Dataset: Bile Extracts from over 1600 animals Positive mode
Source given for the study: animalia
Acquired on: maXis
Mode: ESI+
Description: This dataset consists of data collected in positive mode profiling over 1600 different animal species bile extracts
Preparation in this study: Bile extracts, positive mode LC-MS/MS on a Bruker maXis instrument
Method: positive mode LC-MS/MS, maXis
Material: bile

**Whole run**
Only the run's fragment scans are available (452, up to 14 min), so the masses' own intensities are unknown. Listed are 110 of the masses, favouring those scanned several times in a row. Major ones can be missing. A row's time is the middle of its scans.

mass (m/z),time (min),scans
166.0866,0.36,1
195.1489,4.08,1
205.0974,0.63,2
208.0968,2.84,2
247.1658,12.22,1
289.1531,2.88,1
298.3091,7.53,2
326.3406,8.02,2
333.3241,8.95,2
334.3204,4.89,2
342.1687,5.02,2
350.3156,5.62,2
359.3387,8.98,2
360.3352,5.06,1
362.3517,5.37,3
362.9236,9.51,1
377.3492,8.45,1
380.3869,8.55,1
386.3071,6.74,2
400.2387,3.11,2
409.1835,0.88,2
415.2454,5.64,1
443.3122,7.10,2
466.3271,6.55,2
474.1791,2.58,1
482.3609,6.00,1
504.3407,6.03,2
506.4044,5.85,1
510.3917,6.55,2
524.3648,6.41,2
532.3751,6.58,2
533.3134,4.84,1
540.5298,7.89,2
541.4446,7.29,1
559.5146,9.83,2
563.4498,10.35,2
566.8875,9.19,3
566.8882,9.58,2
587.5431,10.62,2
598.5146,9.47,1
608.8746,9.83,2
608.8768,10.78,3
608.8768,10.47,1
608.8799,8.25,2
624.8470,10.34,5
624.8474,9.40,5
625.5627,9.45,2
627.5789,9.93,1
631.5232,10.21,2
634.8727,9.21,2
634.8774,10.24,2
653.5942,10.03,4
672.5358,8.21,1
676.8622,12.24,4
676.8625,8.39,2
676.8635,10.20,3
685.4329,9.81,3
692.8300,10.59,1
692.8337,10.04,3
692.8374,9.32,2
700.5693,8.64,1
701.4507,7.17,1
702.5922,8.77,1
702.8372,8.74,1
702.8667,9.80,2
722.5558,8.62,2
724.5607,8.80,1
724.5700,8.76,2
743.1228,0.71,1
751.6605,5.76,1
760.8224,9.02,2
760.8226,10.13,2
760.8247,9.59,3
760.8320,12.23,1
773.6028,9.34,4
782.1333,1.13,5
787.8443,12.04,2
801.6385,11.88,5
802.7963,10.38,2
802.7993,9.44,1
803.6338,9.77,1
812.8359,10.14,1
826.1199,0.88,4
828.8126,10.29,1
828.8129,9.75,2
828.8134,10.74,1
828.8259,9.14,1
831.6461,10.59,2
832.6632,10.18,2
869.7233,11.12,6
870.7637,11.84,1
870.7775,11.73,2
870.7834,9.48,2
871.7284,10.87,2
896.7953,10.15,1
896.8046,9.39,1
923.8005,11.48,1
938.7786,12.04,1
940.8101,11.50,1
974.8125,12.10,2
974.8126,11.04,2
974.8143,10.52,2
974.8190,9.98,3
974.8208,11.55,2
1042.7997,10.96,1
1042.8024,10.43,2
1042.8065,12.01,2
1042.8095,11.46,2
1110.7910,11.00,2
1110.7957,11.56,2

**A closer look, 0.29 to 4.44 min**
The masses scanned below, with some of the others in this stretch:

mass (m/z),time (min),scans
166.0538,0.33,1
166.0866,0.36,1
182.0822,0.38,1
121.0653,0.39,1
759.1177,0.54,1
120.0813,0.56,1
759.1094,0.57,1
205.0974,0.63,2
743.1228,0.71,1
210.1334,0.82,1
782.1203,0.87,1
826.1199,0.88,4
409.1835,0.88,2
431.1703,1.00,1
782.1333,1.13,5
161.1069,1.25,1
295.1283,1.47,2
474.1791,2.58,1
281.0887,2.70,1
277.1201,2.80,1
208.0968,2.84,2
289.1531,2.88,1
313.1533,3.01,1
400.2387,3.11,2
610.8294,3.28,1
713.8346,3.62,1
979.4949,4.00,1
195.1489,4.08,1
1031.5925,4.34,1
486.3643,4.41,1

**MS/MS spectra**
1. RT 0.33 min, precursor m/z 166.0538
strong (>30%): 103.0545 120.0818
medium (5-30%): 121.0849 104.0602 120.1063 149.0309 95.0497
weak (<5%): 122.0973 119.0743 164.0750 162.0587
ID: Low-mass fragments fit 103.0545 C8H7+. Formula: undetermined. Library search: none.

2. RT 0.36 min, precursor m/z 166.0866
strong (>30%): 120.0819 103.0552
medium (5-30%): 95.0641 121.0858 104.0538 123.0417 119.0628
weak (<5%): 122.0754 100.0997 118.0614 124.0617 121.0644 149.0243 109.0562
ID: C9H12NO2+; most likely C9H11NO2 as [M+H]+. No structure assigned.
Chance of each structure for C9H11NO2 [M+H]+: Phenylalanine, NC(Cc1ccccc1)C(=O)O 0.23 | Atrolactamide, CC(O)(C(N)=O)c1ccccc1 0.08 | other 0.69
Peaks: m/z 121.0644 C8H9O+ | m/z 120.0819 C8H10N+ | m/z 103.0552 C8H7+

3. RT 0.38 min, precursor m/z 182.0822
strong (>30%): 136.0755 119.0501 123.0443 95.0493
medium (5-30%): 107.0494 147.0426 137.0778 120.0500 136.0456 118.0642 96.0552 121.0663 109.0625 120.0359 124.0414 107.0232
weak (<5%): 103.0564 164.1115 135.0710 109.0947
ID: C9H11NO3, [M+H]+: Tyrosine or an isomer (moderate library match). NC(Cc1ccc(O)cc1)C(=O)O Alternative with the same formula: o-Tyrosine (NC(Cc1ccccc1O)C(=O)O).
Peaks: m/z 136.0755 C8H10NO+ | m/z 123.0443 C7H7O2+ | m/z 121.0663 C8H9O+ | m/z 119.0501 C8H7O+ | m/z 107.0494 C7H7O+ | m/z 95.0493 C6H7O+

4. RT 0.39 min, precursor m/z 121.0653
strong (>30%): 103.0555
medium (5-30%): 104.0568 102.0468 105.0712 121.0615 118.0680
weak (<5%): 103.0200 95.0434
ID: Composition C8H9O+; not identified further.
Peaks: m/z 103.0555 C8H7+

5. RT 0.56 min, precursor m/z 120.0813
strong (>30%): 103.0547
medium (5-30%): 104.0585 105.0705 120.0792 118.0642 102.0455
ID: Composition C8H10N+; not identified further.
Peaks: m/z 103.0547 C8H7+

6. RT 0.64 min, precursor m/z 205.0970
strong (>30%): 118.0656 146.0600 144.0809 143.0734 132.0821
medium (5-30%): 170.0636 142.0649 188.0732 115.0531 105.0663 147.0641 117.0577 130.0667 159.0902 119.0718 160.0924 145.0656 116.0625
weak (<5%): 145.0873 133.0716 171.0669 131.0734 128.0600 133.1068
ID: C11H12N2O2, seen as [M+H]+. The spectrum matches Tryptophan, NC(Cc1c[nH]c2ccccc12)C(=O)O (MSI level 2).
Peaks: m/z 146.0600 C9H8NO+ | m/z 144.0809 C10H10N+ | m/z 142.0649 C10H8N+ | m/z 132.0821 C9H10N+ (piece *Cc1c[nH]c2ccccc12) | m/z 130.0667 C9H8N+ indolylmethyl (quinolinium) | m/z 118.0656 C8H8N+ (piece *c1c[nH]c2ccccc12) | m/z 115.0531 C9H7+

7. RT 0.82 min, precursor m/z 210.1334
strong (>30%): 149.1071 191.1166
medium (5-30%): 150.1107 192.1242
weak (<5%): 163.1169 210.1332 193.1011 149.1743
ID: Composition C11H17N2O2+; not identified further. What was isolated is the M+1 isotope of that ion.

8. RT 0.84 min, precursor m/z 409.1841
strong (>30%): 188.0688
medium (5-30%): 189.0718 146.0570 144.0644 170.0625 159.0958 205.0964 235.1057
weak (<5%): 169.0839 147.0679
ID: Composition C22H25N4O4+; not identified further.
Peaks: m/z 205.0964 C11H13N2O2+ | m/z 188.0688 C6H10N3O4+ | m/z 147.0679 C7H7N4+ | m/z 146.0570 C4H8N3O3+

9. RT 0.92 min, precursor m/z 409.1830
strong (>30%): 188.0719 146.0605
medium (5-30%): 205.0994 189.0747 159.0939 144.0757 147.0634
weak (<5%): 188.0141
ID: Composition C22H25N4O4+; not identified further.
Peaks: m/z 205.0994 C11H13N2O2+ | m/z 188.0719 C11H10NO2+ | m/z 146.0605 C9H8NO+ | m/z 144.0757 C5H10N3O2+

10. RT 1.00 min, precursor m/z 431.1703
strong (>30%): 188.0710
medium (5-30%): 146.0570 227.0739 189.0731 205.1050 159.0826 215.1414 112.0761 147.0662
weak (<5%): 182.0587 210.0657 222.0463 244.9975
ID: Best ion formula, uncertain: C22H24N4NaO4+.
Peaks: m/z 205.1050 C8H14N4NaO+ | m/z 188.0710 C11H10NO2+ | m/z 182.0587 C10H9NNaO+ | m/z 112.0761 C6H10NO+

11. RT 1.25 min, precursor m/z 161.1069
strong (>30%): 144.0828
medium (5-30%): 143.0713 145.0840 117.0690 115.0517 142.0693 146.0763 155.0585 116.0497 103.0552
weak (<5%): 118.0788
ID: Best ion formula, uncertain: C10H13N2+. This ion alone may not settle the call.

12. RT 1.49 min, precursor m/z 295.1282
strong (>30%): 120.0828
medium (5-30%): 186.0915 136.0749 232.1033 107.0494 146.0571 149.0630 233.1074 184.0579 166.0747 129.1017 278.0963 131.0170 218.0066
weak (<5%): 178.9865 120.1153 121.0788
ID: C14H19N2O5+; most likely C14H18N2O5 as [M+H]+. No structure assigned. Some main peaks are unassigned, so the spectrum may be mixed.

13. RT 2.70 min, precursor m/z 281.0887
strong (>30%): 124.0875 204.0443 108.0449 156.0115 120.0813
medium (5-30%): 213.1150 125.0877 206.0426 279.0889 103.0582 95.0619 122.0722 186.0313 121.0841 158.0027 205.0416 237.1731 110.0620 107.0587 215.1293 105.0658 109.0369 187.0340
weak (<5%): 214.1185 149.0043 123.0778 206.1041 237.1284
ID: Low-mass fragments fit 120.0813 C8H10N+, 95.0619 C5H7N2+. Possible markers: 120.0813 (phenylalanine immonium). Formula: undetermined. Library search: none.

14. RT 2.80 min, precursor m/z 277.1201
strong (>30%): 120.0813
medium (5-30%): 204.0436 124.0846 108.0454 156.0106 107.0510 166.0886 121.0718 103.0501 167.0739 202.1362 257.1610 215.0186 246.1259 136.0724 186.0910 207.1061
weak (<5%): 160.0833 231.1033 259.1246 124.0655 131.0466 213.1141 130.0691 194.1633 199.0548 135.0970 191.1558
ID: C14H17N2O4+; most likely C14H16N2O4 as [M+H]+. No structure assigned. Class: Carboxylic acids and derivatives. This scan alone may not settle the call.
Peaks: m/z 186.0910 C12H12NO+ | m/z 131.0466 C4H7N2O3+ | m/z 120.0813 C8H10N+ | m/z 108.0454 C6H6NO+ | m/z 107.0510 C7H7O+ | m/z 103.0501 C3H7N2O2+

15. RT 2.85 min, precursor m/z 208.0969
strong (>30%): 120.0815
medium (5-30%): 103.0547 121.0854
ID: Likely N-acetylphenylalanine, CC(=O)NC(Cc1ccccc1)C(=O)O (C11H13NO3, [M+H]+).
Chance of each structure for C11H13NO3 [M+H]+: N-acetylphenylalanine, CC(=O)NC(Cc1ccccc1)C(=O)O 0.90 | other 0.10
Peaks: m/z 120.0815 C8H10N+ phenylalanine immonium | m/z 103.0547 C8H7+

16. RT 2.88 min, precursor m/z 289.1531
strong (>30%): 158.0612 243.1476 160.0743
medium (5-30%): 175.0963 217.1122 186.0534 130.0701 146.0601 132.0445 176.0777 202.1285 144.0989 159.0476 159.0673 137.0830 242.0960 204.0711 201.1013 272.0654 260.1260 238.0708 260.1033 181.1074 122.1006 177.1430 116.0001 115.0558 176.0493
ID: C16H21N2O3+; most likely C16H20N2O3 as [M+H]+. No structure assigned.
Peaks: m/z 243.1476 C15H19N2O+ | m/z 201.1013 C12H13N2O+ | m/z 158.0612 C10H8NO+ | m/z 146.0601 C9H8NO+ | m/z 132.0445 C8H6NO+ | m/z 115.0558 C9H7+

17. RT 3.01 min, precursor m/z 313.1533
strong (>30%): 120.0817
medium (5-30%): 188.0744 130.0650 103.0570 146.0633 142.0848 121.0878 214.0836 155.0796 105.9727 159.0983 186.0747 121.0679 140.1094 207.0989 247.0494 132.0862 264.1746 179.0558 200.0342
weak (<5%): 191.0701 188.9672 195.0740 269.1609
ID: C18H21N2O3+; most likely C18H20N2O3 as [M+H]+. No structure assigned.
Chance of each structure for C18H20N2O3 [M+H]+: Phe-Phe, NC(Cc1ccccc1)C(=O)NC(Cc1ccccc1)C(=O)O 0.34 | other 0.66
Peaks: m/z 200.0342 C11H6NO3+ | m/z 191.0701 C11H11O3+ | m/z 130.0650 C9H8N+ | m/z 120.0817 C8H10N+

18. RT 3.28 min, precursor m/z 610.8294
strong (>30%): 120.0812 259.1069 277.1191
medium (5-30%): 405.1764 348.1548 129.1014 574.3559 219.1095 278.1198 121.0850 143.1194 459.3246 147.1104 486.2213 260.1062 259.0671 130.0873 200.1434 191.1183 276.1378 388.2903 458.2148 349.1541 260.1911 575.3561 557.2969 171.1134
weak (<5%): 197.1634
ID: Low-mass fragments fit 143.1194 C7H15N2O+, 120.0812 C8H10N+. Possible markers: 120.0812 (phenylalanine immonium). Formula: undetermined. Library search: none.

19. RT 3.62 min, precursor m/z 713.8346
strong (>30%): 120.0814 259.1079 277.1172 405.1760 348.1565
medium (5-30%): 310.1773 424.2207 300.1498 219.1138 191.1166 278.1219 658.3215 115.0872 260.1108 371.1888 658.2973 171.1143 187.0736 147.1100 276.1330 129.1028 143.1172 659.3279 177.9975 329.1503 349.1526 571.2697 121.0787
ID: Low-mass fragments fit 120.0814 C8H10N+, 115.0872 C5H11N2O+. Possible markers: 120.0814 (phenylalanine immonium). Formula: undetermined. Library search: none.

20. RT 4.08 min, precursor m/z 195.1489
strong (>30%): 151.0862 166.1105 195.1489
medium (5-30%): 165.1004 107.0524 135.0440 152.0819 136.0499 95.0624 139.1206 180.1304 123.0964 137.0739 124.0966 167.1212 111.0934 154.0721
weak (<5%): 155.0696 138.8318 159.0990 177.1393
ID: Best ion formula, uncertain: C11H19N2O+. The call may need more than this one scan.
Peaks: m/z 195.1489 precursor | m/z 177.1393 C11H17N2+ | m/z 151.0862 C8H11N2O+ | m/z 111.0934 C6H11N2+

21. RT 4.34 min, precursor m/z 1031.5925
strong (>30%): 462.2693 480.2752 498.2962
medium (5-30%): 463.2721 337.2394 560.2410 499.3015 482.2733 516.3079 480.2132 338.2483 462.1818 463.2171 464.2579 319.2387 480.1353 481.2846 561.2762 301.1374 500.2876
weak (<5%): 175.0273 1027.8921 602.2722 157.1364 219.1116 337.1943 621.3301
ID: Composition C52H91N2O14S2+; not identified further. Class: Steroids and steroid derivatives.
Peaks: m/z 464.2579 C32H34NO2+ | m/z 338.2483 C23H32NO+ | m/z 319.2387 C19H31N2O2+

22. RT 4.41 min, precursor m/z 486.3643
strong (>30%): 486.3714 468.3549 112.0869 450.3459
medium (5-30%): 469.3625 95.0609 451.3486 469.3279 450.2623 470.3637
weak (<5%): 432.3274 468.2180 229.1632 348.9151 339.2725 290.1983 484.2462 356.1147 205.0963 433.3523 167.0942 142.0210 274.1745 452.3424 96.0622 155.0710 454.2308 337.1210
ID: Precursor loses H2O to 468.3549, 2 H2O to 450.3459. Low-mass fragments fit 95.0609 C5H7N2+. Candidate ion formulas, none certain: C24H48N5O5+ 0.17; C27H49N3NaO3+ 0.08. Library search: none.

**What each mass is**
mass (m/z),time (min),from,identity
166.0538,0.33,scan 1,unknown
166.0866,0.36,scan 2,probably C9H11NO2 [M+H]+
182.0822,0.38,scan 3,"tentatively Tyrosine or an isomer, C9H11NO3 [M+H]+"
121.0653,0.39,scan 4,C8H9O+
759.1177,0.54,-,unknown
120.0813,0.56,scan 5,C8H10N+
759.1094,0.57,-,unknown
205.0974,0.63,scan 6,"putatively Tryptophan, C11H12N2O2 [M+H]+"
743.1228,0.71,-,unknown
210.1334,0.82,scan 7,perhaps an isotope peak of C11H17N2O2+
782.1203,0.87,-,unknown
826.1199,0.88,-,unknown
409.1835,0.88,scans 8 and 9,C22H25N4O4+
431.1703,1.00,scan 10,tentatively C22H24N4NaO4+
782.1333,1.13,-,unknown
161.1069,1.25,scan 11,tentatively C10H13N2+
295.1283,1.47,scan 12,probably C14H18N2O5 [M+H]+ (the spectrum may be mixed)
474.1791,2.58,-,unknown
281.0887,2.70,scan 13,unknown
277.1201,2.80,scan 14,probably C14H16N2O4 [M+H]+
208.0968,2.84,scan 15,"likely N-acetylphenylalanine, C11H13NO3 [M+H]+"
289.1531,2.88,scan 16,probably C16H20N2O3 [M+H]+
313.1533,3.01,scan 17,probably C18H20N2O3 [M+H]+
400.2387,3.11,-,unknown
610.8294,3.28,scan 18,unknown
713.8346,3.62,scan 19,unknown
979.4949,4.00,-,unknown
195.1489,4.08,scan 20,tentatively C11H19N2O+
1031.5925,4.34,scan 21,C52H91N2O14S2+
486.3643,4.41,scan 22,unknown